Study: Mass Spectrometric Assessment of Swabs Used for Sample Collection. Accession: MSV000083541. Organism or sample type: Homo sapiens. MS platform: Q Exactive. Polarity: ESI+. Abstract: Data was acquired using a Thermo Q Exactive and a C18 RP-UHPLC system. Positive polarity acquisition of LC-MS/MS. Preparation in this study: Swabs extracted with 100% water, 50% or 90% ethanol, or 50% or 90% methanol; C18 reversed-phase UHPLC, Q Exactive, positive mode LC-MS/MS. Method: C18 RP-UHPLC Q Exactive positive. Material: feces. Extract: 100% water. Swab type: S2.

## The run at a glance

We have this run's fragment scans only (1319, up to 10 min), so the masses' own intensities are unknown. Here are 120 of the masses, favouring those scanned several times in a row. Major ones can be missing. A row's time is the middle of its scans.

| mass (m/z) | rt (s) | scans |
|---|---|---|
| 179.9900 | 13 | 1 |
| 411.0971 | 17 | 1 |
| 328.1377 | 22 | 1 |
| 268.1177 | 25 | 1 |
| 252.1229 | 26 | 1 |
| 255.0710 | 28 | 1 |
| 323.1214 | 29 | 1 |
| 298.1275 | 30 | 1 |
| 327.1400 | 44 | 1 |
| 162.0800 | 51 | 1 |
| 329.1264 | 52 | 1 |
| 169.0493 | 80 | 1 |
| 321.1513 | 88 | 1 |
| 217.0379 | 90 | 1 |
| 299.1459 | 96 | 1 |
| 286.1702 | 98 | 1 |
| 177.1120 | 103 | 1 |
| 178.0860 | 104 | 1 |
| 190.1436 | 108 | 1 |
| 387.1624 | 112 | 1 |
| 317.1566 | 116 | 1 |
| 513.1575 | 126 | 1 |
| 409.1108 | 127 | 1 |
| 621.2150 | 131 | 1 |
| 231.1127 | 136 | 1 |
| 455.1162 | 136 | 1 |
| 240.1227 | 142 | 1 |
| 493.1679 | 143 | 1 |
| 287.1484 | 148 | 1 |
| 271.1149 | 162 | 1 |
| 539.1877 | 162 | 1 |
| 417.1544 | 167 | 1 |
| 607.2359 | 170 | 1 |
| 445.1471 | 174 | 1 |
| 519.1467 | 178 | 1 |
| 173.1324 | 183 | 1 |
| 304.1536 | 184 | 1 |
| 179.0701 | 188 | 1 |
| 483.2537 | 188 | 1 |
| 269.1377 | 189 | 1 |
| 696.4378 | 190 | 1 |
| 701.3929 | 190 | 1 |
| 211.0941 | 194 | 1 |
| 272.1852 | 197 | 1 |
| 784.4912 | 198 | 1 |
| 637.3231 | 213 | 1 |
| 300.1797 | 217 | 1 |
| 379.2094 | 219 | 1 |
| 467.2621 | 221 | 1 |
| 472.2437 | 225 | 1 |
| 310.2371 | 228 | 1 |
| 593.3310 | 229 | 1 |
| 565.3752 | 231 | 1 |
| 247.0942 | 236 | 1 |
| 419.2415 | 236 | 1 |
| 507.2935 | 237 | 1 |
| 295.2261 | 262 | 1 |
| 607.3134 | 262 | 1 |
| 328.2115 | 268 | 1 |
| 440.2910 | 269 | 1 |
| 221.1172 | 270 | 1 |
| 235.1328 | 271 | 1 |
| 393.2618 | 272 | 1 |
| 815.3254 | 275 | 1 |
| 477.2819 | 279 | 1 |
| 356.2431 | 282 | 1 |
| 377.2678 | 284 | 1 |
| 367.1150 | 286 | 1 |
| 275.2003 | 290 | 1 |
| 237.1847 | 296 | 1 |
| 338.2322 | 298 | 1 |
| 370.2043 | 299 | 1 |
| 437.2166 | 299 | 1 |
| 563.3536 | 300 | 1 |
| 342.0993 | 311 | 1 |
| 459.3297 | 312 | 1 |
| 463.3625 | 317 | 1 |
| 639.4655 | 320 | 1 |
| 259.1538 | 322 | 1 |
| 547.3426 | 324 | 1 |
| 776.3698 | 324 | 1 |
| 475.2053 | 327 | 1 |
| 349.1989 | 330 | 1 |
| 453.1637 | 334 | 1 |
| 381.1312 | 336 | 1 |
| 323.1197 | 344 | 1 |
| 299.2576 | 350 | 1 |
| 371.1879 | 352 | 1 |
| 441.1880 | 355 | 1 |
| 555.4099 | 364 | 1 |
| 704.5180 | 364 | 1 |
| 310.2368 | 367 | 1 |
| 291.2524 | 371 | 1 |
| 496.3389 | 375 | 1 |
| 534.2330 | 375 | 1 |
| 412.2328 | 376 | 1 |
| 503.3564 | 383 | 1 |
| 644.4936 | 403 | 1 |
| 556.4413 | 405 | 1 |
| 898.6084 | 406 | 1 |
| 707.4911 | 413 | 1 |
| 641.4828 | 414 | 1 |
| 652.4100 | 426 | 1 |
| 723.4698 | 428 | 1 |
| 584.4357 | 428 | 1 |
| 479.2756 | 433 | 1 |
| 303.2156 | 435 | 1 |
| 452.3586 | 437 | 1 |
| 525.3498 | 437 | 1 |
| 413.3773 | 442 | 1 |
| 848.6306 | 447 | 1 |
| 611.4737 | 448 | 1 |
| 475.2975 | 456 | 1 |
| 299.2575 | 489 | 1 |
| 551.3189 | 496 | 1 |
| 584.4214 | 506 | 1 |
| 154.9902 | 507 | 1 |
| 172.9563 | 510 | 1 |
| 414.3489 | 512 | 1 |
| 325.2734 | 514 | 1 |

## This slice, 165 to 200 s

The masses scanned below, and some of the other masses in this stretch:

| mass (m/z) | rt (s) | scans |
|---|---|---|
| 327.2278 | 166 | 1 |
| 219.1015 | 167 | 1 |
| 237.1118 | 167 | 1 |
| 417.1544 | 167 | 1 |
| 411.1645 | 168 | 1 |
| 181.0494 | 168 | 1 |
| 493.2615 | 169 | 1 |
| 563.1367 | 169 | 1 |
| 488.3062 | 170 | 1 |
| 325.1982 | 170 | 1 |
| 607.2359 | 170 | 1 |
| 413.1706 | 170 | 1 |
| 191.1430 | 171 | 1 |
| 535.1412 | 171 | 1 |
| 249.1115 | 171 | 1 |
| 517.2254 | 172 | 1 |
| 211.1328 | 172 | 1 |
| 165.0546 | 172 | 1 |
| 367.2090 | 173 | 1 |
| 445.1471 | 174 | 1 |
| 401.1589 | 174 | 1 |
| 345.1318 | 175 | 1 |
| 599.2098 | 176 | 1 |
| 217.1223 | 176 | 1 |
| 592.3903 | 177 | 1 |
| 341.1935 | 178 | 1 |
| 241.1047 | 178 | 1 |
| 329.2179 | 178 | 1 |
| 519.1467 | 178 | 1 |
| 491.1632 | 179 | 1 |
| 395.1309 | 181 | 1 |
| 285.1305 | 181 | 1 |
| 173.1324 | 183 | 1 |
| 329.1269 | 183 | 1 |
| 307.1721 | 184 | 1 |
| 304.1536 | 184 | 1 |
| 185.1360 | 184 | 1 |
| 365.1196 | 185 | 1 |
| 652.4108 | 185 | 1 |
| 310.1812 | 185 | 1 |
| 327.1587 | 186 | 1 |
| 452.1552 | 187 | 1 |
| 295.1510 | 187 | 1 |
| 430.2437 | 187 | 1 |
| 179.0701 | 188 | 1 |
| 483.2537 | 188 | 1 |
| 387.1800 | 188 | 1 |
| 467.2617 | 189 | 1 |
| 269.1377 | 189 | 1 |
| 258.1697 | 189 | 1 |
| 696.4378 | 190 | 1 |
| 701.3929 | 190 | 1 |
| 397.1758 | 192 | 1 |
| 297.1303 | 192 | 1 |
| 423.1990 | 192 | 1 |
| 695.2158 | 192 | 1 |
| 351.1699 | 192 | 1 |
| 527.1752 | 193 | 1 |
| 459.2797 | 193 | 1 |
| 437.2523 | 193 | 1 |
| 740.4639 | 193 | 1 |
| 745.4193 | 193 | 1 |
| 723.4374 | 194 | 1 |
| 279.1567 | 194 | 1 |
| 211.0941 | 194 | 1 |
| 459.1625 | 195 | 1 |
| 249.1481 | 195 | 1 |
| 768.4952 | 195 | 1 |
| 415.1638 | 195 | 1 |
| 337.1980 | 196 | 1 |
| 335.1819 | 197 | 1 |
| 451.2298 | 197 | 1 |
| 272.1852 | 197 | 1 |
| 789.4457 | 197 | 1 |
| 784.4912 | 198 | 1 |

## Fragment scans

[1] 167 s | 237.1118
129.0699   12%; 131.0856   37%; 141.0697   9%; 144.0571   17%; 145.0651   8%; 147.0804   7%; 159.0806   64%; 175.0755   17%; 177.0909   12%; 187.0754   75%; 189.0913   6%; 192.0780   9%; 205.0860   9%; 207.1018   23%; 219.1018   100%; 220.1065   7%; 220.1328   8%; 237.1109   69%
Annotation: Likely formula C13H16O4 ([M+H]+, ion C13H17O4+). Confidence 0.82.
Peak assignments:
m/z 237.1109 precursor
m/z 219.1018 C13H15O3+ loss of H2O
m/z 207.1018 C12H15O3+ loss of CH2O
m/z 205.0860 C12H13O3+ loss of CH4O
m/z 189.0913 C12H13O2+ loss of CH4O2
m/z 187.0754 C12H11O2+
m/z 177.0909 C11H13O2+ loss of C2H4O2
m/z 175.0755 C11H11O2+ loss of C2H6O2
m/z 159.0806 C11H11O+ loss of C2H6O3
m/z 147.0804 C10H11O+ loss of C3H6O3
m/z 145.0651 C10H9O+ loss of C3H8O3
m/z 144.0571 C10H8O+•
m/z 141.0697 C11H9+
m/z 131.0856 C10H11+
m/z 129.0699 C10H9+

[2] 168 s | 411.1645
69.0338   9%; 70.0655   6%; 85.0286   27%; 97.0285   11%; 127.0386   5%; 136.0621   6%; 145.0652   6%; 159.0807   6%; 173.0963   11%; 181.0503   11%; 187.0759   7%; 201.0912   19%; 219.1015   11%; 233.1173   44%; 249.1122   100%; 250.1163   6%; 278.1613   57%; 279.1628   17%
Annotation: The ion is C20H27O9+. Confidence 0.95.
Peak assignments:
m/z 249.1122 C14H17O4+
m/z 233.1173 C14H17O3+
m/z 219.1015 C13H15O3+
m/z 201.0912 C13H13O2+
m/z 187.0759 C12H11O2+
m/z 181.0503 C9H9O4+
m/z 173.0963 C12H13O+
m/z 159.0807 C11H11O+
m/z 145.0652 C10H9O+
m/z 127.0386 C6H7O3+
m/z 97.0285 C5H5O2+
m/z 85.0286 C4H5O2+
m/z 69.0338 C4H5O+

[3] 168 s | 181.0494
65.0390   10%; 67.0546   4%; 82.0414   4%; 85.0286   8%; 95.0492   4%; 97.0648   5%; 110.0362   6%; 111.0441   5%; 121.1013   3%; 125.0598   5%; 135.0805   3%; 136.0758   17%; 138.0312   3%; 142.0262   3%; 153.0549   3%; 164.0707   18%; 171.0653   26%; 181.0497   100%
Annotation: The ion is C9H9O4+.

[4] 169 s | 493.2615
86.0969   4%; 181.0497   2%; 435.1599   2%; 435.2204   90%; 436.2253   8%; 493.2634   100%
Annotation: Likely formula C21H42O11 ([M+Na]+, ion C21H42NaO11+). Another ion of the same compound would help confirm this. Confidence 0.91.
Peak assignments:
m/z 493.2634 precursor
m/z 435.2204 C18H36NaO10+ loss of C3H6O

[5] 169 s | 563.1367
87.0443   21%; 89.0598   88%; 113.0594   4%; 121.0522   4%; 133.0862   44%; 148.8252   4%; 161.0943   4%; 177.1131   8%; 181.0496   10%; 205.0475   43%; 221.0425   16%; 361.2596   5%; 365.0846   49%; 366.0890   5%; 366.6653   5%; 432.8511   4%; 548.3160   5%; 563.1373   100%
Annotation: Likely formula C24H28O14 ([M+Na]+, ion C24H28NaO14+). Confidence 0.98. Likely class: Tannins.
Ranked candidates for C24H28O14 [M+Na]+:
COc1cc(C(=O)OCC2OC(Oc3c(OC)cc(C(=O)O)cc3OC)C(O)C(O)C2O)cc(OC)c1O 0.43
COc1cc(C(=O)OCC2OC(OC(=O)c3cc(OC)c(O)c(OC)c3)C(O)C(O)C2O)cc(OC)c1O 0.28
something else 0.29
Peak assignments:
m/z 563.1373 precursor
m/z 365.0846 C15H18NaO9+
m/z 221.0425 C9H10NaO5+
m/z 205.0475 C9H10NaO4+
m/z 181.0496 C9H9O4+
m/z 177.1131 C8H17O4+
m/z 161.0943 C9H14NaO+
m/z 133.0862 C6H13O3+
m/z 113.0594 C6H9O2+
m/z 89.0598 C4H9O2+
m/z 87.0443 C4H7O2+

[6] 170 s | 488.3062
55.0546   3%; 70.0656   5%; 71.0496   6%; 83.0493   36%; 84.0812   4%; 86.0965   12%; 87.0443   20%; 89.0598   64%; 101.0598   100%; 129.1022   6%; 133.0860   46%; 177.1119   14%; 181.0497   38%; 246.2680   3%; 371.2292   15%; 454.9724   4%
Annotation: Elutes with scan 4, and together they fit one molecule, C21H42O11, as [M+Na]+ there and [M+NH4]+ here. So this ion is probably C21H46NO11+.
Peak assignments:
m/z 371.2292 C16H35O9+
m/z 181.0497 C9H9O4+
m/z 177.1119 C8H17O4+
m/z 133.0860 C6H13O3+
m/z 101.0598 C5H9O2+
m/z 89.0598 C4H9O2+
m/z 87.0443 C4H7O2+
m/z 83.0493 C5H7O+
m/z 71.0496 C4H7O+

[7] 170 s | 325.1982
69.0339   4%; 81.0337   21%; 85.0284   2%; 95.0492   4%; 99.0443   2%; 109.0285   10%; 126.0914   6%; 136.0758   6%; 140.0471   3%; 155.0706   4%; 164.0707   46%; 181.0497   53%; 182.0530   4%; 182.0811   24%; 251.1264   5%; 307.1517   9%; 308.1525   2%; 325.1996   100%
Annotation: Low-mass fragments fit 136.0758 C8H10NO+, 126.0914 C7H12NO+, 109.0285 C6H5O2+, 95.0492 C6H7O+, 81.0337 C5H5O+, 69.0339 C4H5O+. No formula scored well. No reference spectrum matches.

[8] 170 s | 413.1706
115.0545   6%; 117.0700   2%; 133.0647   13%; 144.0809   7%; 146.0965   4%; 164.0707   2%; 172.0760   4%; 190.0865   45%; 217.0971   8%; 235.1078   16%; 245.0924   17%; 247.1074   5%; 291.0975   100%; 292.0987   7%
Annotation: Likely formula C22H24N2O6 ([M+H]+, ion C22H25N2O6+). Confidence 0.98. Likely class: Carboxylic acids and derivatives.
Ranked candidates for C22H24N2O6 [M+H]+:
O=C(O)CN1C(=O)C(NC(CC(O)c2ccccc2)C(=O)O)CCc2ccccc21 (in silico) 0.19
something else 0.81
Peak assignments:
m/z 291.0975 C14H15N2O5+
m/z 247.1074 C13H15N2O3+
m/z 245.0924 C13H13N2O3+
m/z 235.1078 C12H15N2O3+
m/z 217.0971 C12H13N2O2+
m/z 190.0865 C11H12NO2+
m/z 172.0760 C11H10NO+
m/z 146.0965 C10H12N+
m/z 144.0809 C10H10N+
m/z 133.0647 C9H9O+
m/z 115.0545 C9H7+

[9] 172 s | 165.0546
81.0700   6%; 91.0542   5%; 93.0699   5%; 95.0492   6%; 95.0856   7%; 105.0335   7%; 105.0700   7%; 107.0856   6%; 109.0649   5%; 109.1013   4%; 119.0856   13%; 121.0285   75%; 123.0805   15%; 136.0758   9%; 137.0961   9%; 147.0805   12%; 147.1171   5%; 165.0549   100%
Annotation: The ion is C9H9O3+. Confidence 0.97.
Peak assignments:
m/z 165.0549 precursor
m/z 121.0285 C7H5O2+ loss of C2H4O
m/z 109.0649 C7H9O+ loss of C2O2
m/z 105.0335 C7H5O+ loss of C2H4O2
m/z 95.0492 C6H7O+ loss of C3H2O2
m/z 93.0699 C7H9+ loss of C2O3
m/z 91.0542 C7H7+ loss of C2H2O3
m/z 81.0700 C6H9+ loss of C3O3

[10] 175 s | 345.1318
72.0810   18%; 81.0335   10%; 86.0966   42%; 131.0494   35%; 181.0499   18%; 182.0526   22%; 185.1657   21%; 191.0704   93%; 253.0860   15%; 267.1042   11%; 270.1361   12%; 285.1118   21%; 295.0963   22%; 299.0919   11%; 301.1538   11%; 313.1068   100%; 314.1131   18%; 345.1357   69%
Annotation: Mass differences fit CH4O to 313.1068, C2H4O2 to 285.1118. Low-mass fragments fit 86.0966 C5H12N+, 81.0335 C5H5O+, 72.0810 C4H10N+. No formula scored well. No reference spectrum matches.

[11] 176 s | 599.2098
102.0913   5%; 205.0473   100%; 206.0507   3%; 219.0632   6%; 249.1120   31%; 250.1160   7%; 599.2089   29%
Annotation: Likely formula C29H36O12 ([M+Na]+, ion C29H36NaO12+). Confidence 0.98.
Peak assignments:
m/z 599.2089 precursor
m/z 249.1120 C14H17O4+
m/z 219.0632 C10H12NaO4+
m/z 205.0473 C9H10NaO4+

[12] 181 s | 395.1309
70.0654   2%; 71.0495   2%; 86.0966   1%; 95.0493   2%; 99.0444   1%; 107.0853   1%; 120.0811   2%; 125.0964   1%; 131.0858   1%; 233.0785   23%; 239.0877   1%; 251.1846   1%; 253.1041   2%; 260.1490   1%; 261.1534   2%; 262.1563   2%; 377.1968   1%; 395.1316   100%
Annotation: Ion formula probably C17H24NaO9+. Confidence 0.59.
Peak assignments:
m/z 395.1316 precursor
m/z 253.1041 C11H18NaO5+
m/z 233.0785 C11H14NaO4+
m/z 131.0858 C10H11+
m/z 125.0964 C8H13O+
m/z 107.0853 C8H11+
m/z 99.0444 C5H7O2+
m/z 95.0493 C6H7O+
m/z 71.0495 C4H7O+

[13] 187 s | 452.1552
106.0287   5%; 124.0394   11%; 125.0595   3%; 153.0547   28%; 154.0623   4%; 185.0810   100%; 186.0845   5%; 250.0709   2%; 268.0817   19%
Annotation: Likely formula C21H25NO10 ([M+H]+, ion C21H26NO10+). Confidence 0.90.
Ranked candidates for C21H25NO10 [M+H]+:
COc1cc(OC2OC(COC(=O)c3cccnc3)C(O)C(O)C2O)cc(OC)c1OC (in silico) 0.22
something else 0.78
Peak assignments:
m/z 268.0817 C12H14NO6+
m/z 185.0810 C9H13O4+
m/z 153.0547 C8H9O3+
m/z 124.0394 C6H6NO2+
m/z 106.0287 C6H4NO+

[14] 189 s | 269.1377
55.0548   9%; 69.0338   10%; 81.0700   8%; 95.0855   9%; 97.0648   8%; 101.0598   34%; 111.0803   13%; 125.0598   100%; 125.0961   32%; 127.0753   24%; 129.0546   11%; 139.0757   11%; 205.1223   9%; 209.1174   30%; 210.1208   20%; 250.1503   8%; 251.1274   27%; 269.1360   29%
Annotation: The ion is C14H21O5+. Confidence 0.93.
Peak assignments:
m/z 269.1360 precursor
m/z 251.1274 C14H19O4+ loss of H2O
m/z 209.1174 C12H17O3+ loss of C2H4O2
m/z 205.1223 C13H17O2+ loss of CH2O2 + H2O
m/z 139.0757 C8H11O2+
m/z 129.0546 C6H9O3+
m/z 127.0753 C7H11O2+
m/z 125.0961 C8H13O+
m/z 125.0598 C7H9O2+
m/z 111.0803 C7H11O+
m/z 101.0598 C5H9O2+
m/z 97.0648 C6H9O+
m/z 95.0855 C7H11+
m/z 81.0700 C6H9+
m/z 69.0338 C4H5O+
m/z 55.0548 C4H7+

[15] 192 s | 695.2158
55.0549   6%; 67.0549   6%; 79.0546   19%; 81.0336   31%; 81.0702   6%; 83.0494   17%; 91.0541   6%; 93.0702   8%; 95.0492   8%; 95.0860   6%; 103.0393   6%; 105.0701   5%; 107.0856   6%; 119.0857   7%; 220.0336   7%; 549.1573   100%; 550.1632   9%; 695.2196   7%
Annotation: Mass differences fit C6H10O4 to 549.1573. Low-mass fragments fit 119.0857 C9H11+, 107.0856 C8H11+, 105.0701 C8H9+, 103.0393 C4H7O3+, 95.0860 C7H11+, 95.0492 C6H7O+, 93.0702 C7H9+, 91.0541 C7H7+, 83.0494 C5H7O+, 81.0702 C6H9+, 81.0336 C5H5O+, 79.0546 C6H7+, 67.0549 C5H7+, 55.0549 C4H7+. No formula scored well. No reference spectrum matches.

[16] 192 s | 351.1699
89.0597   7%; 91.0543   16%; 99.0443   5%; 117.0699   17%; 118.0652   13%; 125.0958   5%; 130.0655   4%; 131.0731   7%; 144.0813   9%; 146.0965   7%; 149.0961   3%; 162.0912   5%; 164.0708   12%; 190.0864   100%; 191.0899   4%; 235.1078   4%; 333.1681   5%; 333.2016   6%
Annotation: Formula candidates: C21H23N2O3+ 0.76. If right, neutral C21H22N2O3, [M+H]+. Under C21H23N2O3+: fragments: 235.1078 C12H15N2O3+, 190.0864 C11H12NO2+, 164.0708 C9H10NO2+, 162.0912 C10H12NO+, 146.0965 C10H12N+, 144.0813 C10H10N+, 125.0958 C8H13O+, 118.0652 C8H8N+, 117.0699 C9H9+, 99.0443 C5H7O2+, 91.0543 C7H7+. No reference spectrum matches.

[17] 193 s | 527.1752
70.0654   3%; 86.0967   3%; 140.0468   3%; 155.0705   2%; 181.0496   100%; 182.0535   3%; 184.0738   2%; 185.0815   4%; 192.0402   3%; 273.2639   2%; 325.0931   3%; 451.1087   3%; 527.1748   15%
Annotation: Tentatively COc1cc(C(=O)OCC2OC(Oc3cc(OC)c(OC)c(OC)c3)C(O)C(O)C2O)cc(OC)c1O or a related isomer (C24H30O13, [M+H]+). Confidence 0.52. Likely class: Tannins.
Ranked candidates for C24H30O13 [M+H]+:
COc1cc(C(=O)OCC2OC(Oc3cc(OC)c(OC)c(OC)c3)C(O)C(O)C2O)cc(OC)c1O 0.12
COc1cc(OC)c(OC2OC(COC(=O)c3cc(OC)c(O)c(OC)c3)C(O)C(O)C2O)c(OC)c1 (in silico) 0.04
something else 0.84
Peak assignments:
m/z 527.1748 precursor
m/z 185.0815 C9H13O4+
m/z 181.0496 C9H9O4+

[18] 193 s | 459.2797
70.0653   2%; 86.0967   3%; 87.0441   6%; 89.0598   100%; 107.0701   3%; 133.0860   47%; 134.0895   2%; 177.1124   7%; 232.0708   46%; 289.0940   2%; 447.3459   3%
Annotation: Tentatively decaethylene glycol, OCCOCCOCCOCCOCCOCCOCCOCCOCCOCCO (C20H42O11, [M+H]+). Confidence 0.56. Likely class: Organooxygen compounds.
Ranked candidates for C20H42O11 [M+H]+:
decaethylene glycol, OCCOCCOCCOCCOCCOCCOCCOCCOCCOCCO 0.56
something else 0.44
Peak assignments:
m/z 177.1124 C8H17O4+
m/z 133.0860 C6H13O3+
m/z 89.0598 C4H9O2+
m/z 87.0441 C4H7O2+

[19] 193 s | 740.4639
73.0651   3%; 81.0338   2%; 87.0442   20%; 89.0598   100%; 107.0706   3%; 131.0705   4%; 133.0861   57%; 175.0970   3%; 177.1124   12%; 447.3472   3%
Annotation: Likely HO-PEG16-OH, OCCOCCOCCOCCOCCOCCOCCOCCOCCOCCOCCOCCOCCOCCOCCOCCO (C32H66O17, [M+NH4]+). Confidence 0.84. Likely class: Organooxygen compounds.
Ranked candidates for C32H66O17 [M+NH4]+:
HO-PEG16-OH, OCCOCCOCCOCCOCCOCCOCCOCCOCCOCCOCCOCCOCCOCCOCCOCCO 0.84
something else 0.16
Peak assignments:
m/z 177.1124 C8H17O4+ (piece *CCOCCOCCOCCO)
m/z 133.0861 C6H13O3+ (piece *CCOCCOCCO)
m/z 89.0598 C4H9O2+ (piece *CCOCCO)
m/z 87.0442 C4H7O2+

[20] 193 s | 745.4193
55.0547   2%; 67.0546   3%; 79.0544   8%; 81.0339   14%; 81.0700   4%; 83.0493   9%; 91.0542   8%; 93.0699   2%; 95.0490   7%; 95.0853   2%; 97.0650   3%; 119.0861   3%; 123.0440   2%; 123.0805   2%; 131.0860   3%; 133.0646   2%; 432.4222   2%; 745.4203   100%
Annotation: Elutes with scan 19, and the two masses fit one molecule, C32H66O17, as [M+NH4]+ there and [M+Na]+ here. Likely HO-PEG16-OH, OCCOCCOCCOCCOCCOCCOCCOCCOCCOCCOCCOCCOCCOCCOCCOCCO (C32H66O17, [M+Na]+). Confidence 0.78. Likely class: Organooxygen compounds. Another ion of the same compound would help confirm this.
Peak assignments:
m/z 745.4203 precursor
m/z 133.0646 C9H9O+
m/z 131.0860 C10H11+
m/z 123.0805 C8H11O+
m/z 123.0440 C7H7O2+
m/z 119.0861 C9H11+
m/z 97.0650 C6H9O+
m/z 95.0853 C7H11+
m/z 95.0490 C6H7O+
m/z 93.0699 C7H9+
m/z 91.0542 C7H7+
m/z 83.0493 C5H7O+
m/z 81.0700 C6H9+
m/z 81.0339 C5H5O+
m/z 79.0544 C6H7+
m/z 67.0546 C5H7+
m/z 55.0547 C4H7+

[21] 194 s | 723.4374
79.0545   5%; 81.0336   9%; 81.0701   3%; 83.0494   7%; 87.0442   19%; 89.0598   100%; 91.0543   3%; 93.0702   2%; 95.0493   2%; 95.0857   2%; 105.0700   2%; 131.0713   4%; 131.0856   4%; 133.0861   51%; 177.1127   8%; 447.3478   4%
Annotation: Appears at about the same time as scan 19, and the two masses fit one molecule, C32H66O17, as [M+NH4]+ there and [M+H]+ here. The ion is then C32H67O17+.
Peak assignments:
m/z 177.1127 C8H17O4+
m/z 133.0861 C6H13O3+
m/z 131.0856 C10H11+
m/z 89.0598 C4H9O2+
m/z 87.0442 C4H7O2+
m/z 83.0494 C5H7O+
m/z 81.0336 C5H5O+
m/z 79.0545 C6H7+

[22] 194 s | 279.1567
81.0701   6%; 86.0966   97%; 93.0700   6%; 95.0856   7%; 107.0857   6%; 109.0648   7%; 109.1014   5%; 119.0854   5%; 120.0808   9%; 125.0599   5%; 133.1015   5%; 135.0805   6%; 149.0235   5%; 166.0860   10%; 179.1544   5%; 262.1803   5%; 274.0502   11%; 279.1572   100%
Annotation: Low-mass fragments fit 125.0599 C7H9O2+, 120.0808 C8H10N+, 109.1014 C8H13+, 109.0648 C7H9O+, 107.0857 C8H11+, 95.0856 C7H11+, 93.0700 C7H9+, 86.0966 C5H12N+, 81.0701 C6H9+. Formula candidates: C10H24N4O3P+ 0.28. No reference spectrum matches.

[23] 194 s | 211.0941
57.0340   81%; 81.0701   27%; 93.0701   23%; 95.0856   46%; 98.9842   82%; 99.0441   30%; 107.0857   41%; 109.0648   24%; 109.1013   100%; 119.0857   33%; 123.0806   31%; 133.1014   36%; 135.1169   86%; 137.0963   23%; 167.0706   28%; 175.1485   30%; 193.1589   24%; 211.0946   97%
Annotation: Likely formula C9H16O4 ([M+Na]+, ion C9H16NaO4+). A better scan would help confirm this. Confidence 0.78.
Ranked candidates for C9H16O4 [M+Na]+:
Azelaic acid, O=C(O)CCCCCCCC(=O)O 0.09
4,6-dihydroxy-3,5,7-trimethyloxepan-2-one, CC1OC(=O)C(C)C(O)C(C)C1O 0.03
something else 0.88
Peak assignments:
m/z 211.0946 precursor
m/z 137.0963 C9H13O+
m/z 123.0806 C8H11O+
m/z 119.0857 C9H11+
m/z 109.1013 C8H13+
m/z 109.0648 C7H9O+
m/z 107.0857 C8H11+
m/z 99.0441 C5H7O2+
m/z 95.0856 C7H11+
m/z 93.0701 C7H9+
m/z 81.0701 C6H9+
m/z 57.0340 C3H5O+

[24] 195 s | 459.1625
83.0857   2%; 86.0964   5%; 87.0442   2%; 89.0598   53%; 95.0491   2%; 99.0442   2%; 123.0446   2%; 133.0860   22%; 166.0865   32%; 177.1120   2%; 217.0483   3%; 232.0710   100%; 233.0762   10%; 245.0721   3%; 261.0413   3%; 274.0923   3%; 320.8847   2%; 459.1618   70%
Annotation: Tentatively COc1cc(C(O)C(CO)Oc2c(OC)cc(C=CCO)cc2OC)cc(OC)c1O (C22H28O9, [M+Na]+). Confidence 0.50.
Ranked candidates for C22H28O9 [M+Na]+:
COc1cc(C(O)C(CO)Oc2c(OC)cc(C=CCO)cc2OC)cc(OC)c1O 0.50
something else 0.50
Peak assignments:
m/z 459.1618 precursor
m/z 232.0710 C11H13NaO4+•
m/z 133.0860 C6H13O3+
m/z 89.0598 C4H9O2+

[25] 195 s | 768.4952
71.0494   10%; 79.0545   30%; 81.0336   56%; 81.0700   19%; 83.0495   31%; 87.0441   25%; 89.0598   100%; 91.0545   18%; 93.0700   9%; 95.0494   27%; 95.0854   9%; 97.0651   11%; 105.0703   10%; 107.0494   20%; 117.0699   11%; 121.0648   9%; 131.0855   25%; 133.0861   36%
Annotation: Likely formula C34H70O17 ([M+NH4]+, ion C34H74NO17+). Confidence 0.76. Likely class: Organooxygen compounds. A better scan would help confirm this.
Ranked candidates for C34H70O17 [M+NH4]+:
CCOCCOCCOCCOCCOCCOCCOCCOCCOCCOCCOCCOCCOCCOCCOCCOCCO (in silico) 0.10
something else 0.90
Peak assignments:
m/z 133.0861 C6H13O3+
m/z 131.0855 C10H11+
m/z 121.0648 C8H9O+
m/z 117.0699 C9H9+
m/z 107.0494 C7H7O+
m/z 105.0703 C8H9+
m/z 97.0651 C6H9O+
m/z 95.0854 C7H11+
m/z 95.0494 C6H7O+
m/z 93.0700 C7H9+
m/z 91.0545 C7H7+
m/z 89.0598 C4H9O2+
m/z 87.0441 C4H7O2+
m/z 83.0495 C5H7O+
m/z 81.0700 C6H9+
m/z 81.0336 C5H5O+
m/z 79.0545 C6H7+
m/z 71.0494 C4H7O+

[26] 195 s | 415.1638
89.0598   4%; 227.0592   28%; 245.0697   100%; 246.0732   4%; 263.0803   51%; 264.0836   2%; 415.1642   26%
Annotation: Formula candidates: C16H33O8P2+ 0.62. If right, neutral C16H32O8P2, [M+H]+. Under C16H33O8P2+: peaks explained: 263.0803 C7H21O6P2+, 245.0697 C7H19O5P2+, 227.0592 C7H17O4P2+. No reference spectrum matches.

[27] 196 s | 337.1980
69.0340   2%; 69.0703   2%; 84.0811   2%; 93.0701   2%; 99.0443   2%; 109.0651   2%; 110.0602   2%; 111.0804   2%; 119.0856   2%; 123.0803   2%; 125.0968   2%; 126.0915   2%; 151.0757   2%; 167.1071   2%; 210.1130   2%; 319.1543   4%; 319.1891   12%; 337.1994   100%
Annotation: Mass differences fit H2O to 319.1891. Low-mass fragments fit 126.0915 C7H12NO+, 125.0968 C8H13O+, 119.0856 C9H11+, 111.0804 C7H11O+, 110.0602 C6H8NO+, 109.0651 C7H9O+, 99.0443 C5H7O2+, 93.0701 C7H9+, 84.0811 C5H10N+, 69.0703 C5H9+, 69.0340 C4H5O+. No formula scored well. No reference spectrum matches.

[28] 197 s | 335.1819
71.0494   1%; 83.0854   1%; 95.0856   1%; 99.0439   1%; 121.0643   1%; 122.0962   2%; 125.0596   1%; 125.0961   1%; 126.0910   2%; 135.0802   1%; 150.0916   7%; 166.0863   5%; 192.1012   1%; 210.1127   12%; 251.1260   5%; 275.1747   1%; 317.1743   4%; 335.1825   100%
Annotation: Likely formula C17H28O5 ([M+Na]+, ion C17H28NaO5+).

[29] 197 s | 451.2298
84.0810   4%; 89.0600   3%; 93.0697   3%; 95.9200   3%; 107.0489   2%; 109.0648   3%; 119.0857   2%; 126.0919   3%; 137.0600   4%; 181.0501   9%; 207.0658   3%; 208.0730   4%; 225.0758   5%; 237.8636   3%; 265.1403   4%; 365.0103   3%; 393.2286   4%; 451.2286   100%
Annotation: Low-mass fragments fit 126.0919 C7H12NO+, 119.0857 C9H11+, 109.0648 C7H9O+, 93.0697 C7H9+, 89.0600 C4H9O2+, 84.0810 C5H10N+. No formula scored well. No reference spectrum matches.

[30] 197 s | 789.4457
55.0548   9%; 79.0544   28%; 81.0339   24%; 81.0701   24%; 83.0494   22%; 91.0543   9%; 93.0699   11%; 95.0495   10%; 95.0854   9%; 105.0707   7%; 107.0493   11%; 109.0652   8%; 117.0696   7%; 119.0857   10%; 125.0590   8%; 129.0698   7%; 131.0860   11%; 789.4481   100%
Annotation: Likely HO-PEG17-OH, OCCOCCOCCOCCOCCOCCOCCOCCOCCOCCOCCOCCOCCOCCOCCOCCOCCO (C34H70O18, [M+Na]+). Another ion of the same compound would help confirm this. Confidence 0.70.
Peak assignments:
m/z 789.4481 precursor
m/z 131.0860 C10H11+
m/z 129.0698 C10H9+
m/z 125.0590 C7H9O2+
m/z 119.0857 C9H11+
m/z 117.0696 C9H9+
m/z 109.0652 C7H9O+
m/z 107.0493 C7H7O+
m/z 105.0707 C8H9+
m/z 95.0854 C7H11+
m/z 95.0495 C6H7O+
m/z 93.0699 C7H9+
m/z 91.0543 C7H7+
m/z 83.0494 C5H7O+
m/z 81.0701 C6H9+
m/z 81.0339 C5H5O+
m/z 79.0544 C6H7+
m/z 55.0548 C4H7+

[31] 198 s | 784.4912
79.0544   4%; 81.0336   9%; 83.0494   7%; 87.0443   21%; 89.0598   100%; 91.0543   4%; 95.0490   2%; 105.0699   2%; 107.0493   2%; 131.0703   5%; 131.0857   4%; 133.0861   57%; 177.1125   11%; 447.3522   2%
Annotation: Elutes with scan 30, and the two masses fit one molecule, C34H70O18, as [M+Na]+ there and [M+NH4]+ here. Likely HO-PEG17-OH, OCCOCCOCCOCCOCCOCCOCCOCCOCCOCCOCCOCCOCCOCCOCCOCCOCCO (C34H70O18, [M+NH4]+). Confidence 0.74. Likely class: Organooxygen compounds. A better scan would help confirm this.
Ranked candidates for C34H70O18 [M+NH4]+:
HO-PEG17-OH, OCCOCCOCCOCCOCCOCCOCCOCCOCCOCCOCCOCCOCCOCCOCCOCCOCCO 0.74
something else 0.26
Peak assignments:
m/z 177.1125 C8H17O4+ (piece *CCOCCOCCOCCO)
m/z 133.0861 C6H13O3+ (piece *CCOCCOCCO)
m/z 131.0857 C10H11+
m/z 131.0703 C6H11O3+
m/z 91.0543 C7H7+
m/z 89.0598 C4H9O2+ (piece *CCOCCO)
m/z 87.0443 C4H7O2+
m/z 83.0494 C5H7O+
m/z 81.0336 C5H5O+
m/z 79.0544 C6H7+

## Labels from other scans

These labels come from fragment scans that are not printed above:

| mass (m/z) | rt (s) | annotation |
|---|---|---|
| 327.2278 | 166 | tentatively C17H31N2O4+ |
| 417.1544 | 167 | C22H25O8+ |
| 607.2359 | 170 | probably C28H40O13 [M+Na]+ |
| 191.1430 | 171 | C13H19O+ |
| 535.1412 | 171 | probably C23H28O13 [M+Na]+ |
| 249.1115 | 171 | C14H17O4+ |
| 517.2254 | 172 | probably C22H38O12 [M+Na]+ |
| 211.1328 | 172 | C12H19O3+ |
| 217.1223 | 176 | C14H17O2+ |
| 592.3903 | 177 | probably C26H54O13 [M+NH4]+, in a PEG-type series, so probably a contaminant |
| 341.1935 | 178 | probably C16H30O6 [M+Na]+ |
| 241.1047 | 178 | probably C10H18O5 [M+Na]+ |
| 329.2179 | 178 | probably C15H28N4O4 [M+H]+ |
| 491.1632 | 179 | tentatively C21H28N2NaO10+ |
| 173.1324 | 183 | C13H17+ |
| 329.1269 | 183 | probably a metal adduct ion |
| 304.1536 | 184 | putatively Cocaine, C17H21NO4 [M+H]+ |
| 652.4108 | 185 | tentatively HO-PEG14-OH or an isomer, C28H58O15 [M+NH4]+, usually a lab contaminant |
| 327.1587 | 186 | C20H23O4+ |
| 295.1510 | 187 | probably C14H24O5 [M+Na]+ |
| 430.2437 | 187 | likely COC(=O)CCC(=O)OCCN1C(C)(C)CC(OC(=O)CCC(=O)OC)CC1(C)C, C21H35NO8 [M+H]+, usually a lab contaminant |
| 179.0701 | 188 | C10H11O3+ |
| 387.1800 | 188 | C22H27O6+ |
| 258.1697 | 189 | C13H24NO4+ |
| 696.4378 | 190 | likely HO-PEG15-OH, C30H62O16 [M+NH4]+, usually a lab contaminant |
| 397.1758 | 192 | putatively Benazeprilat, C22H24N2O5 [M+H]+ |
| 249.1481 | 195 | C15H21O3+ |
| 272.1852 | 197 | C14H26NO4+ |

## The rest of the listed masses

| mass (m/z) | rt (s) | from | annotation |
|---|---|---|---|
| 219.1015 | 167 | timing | probably [M+H-H2O]+ of the molecule that gives 237.1118 (C13H16O4) |
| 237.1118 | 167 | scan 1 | probably C13H16O4 [M+H]+ |
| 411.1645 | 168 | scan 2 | C20H27O9+ |
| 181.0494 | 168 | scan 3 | probably C9H9O4+ |
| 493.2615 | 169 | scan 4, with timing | probably [M+Na]+ of the molecule that gives 488.3062 (C21H42O11) |
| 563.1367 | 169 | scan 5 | probably C24H28O14 [M+Na]+ |
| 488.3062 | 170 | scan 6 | probably C21H42O11 [M+NH4]+ |
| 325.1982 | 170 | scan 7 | unlabelled |
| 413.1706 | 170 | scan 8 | probably C22H24N2O6 [M+H]+ |
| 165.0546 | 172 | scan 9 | C9H9O3+ |
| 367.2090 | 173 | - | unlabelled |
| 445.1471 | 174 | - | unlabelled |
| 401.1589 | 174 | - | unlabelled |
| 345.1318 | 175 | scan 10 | unlabelled |
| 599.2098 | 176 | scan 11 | probably C29H36O12 [M+Na]+ |
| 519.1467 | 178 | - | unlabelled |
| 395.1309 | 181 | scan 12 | tentatively C17H24NaO9+ |
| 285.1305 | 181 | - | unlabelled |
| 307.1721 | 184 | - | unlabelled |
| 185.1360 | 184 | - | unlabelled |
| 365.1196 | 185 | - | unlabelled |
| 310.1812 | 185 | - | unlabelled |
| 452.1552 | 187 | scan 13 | probably C21H25NO10 [M+H]+ |
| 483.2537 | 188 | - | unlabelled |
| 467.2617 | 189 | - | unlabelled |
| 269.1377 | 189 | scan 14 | C14H21O5+ |
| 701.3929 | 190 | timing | probably [M+Na]+ of the molecule that gives 696.4378 (likely HO-PEG15-OH), usually a lab contaminant |
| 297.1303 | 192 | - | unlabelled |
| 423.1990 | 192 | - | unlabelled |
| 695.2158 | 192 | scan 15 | unlabelled |
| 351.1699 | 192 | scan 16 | unlabelled |
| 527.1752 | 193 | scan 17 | tentatively COc1cc(C(=O)OCC2OC(Oc3cc(OC)c(OC)c(OC)c3)C(O)C(O)C2O)cc(OC)c1O or an isomer, C24H30O13 [M+H]+ |
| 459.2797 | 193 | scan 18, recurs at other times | tentatively decaethylene glycol, C20H42O11 [M+H]+, usually a lab contaminant (perhaps background, or a peak's tail) |
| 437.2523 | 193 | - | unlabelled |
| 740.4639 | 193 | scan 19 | likely HO-PEG16-OH, C32H66O17 [M+NH4]+, usually a lab contaminant |
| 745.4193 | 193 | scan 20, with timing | probably [M+Na]+ of the molecule that gives 740.4639 (likely HO-PEG16-OH), usually a lab contaminant |
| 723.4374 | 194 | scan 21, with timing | probably [M+H]+ of the molecule that gives 740.4639 (likely HO-PEG16-OH), usually a lab contaminant |
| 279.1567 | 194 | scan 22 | unlabelled |
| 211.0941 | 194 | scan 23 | probably C9H16O4 [M+Na]+ |
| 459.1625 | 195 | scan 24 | tentatively COc1cc(C(O)C(CO)Oc2c(OC)cc(C=CCO)cc2OC)cc(OC)c1O, C22H28O9 [M+Na]+ |
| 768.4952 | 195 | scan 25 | probably C34H70O17 [M+NH4]+ |
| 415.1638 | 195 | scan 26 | unlabelled |
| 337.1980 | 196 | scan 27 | unlabelled |
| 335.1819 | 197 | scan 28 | probably C17H28O5 [M+Na]+ |
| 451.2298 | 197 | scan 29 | unlabelled |
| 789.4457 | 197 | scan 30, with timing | probably [M+Na]+ of the molecule that gives 784.4912 (likely HO-PEG17-OH), usually a lab contaminant |
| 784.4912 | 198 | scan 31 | likely HO-PEG17-OH, C34H70O18 [M+NH4]+, usually a lab contaminant |

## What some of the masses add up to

- At 167 s, 2 masses probably come from one molecule, C13H16O4: 237.1118 [M+H]+ and 219.1015 [M+H-H2O]+.
- At 170 s, 2 masses probably come from one molecule, C21H42O11: 488.3062 [M+NH4]+ and 493.2615 [M+Na]+.
- At 190 s, 2 masses probably come from one molecule, likely HO-PEG15-OH (C30H62O16), usually a lab contaminant: 696.4378 [M+NH4]+ and 701.3929 [M+Na]+.
- At 193 s, 3 masses probably come from one molecule, likely HO-PEG16-OH (C32H66O17), usually a lab contaminant: 740.4639 [M+NH4]+, 723.4374 [M+H]+ and 745.4193 [M+Na]+.
- At 198 s, 2 masses probably come from one molecule, likely HO-PEG17-OH (C34H70O18), usually a lab contaminant: 784.4912 [M+NH4]+ and 789.4457 [M+Na]+.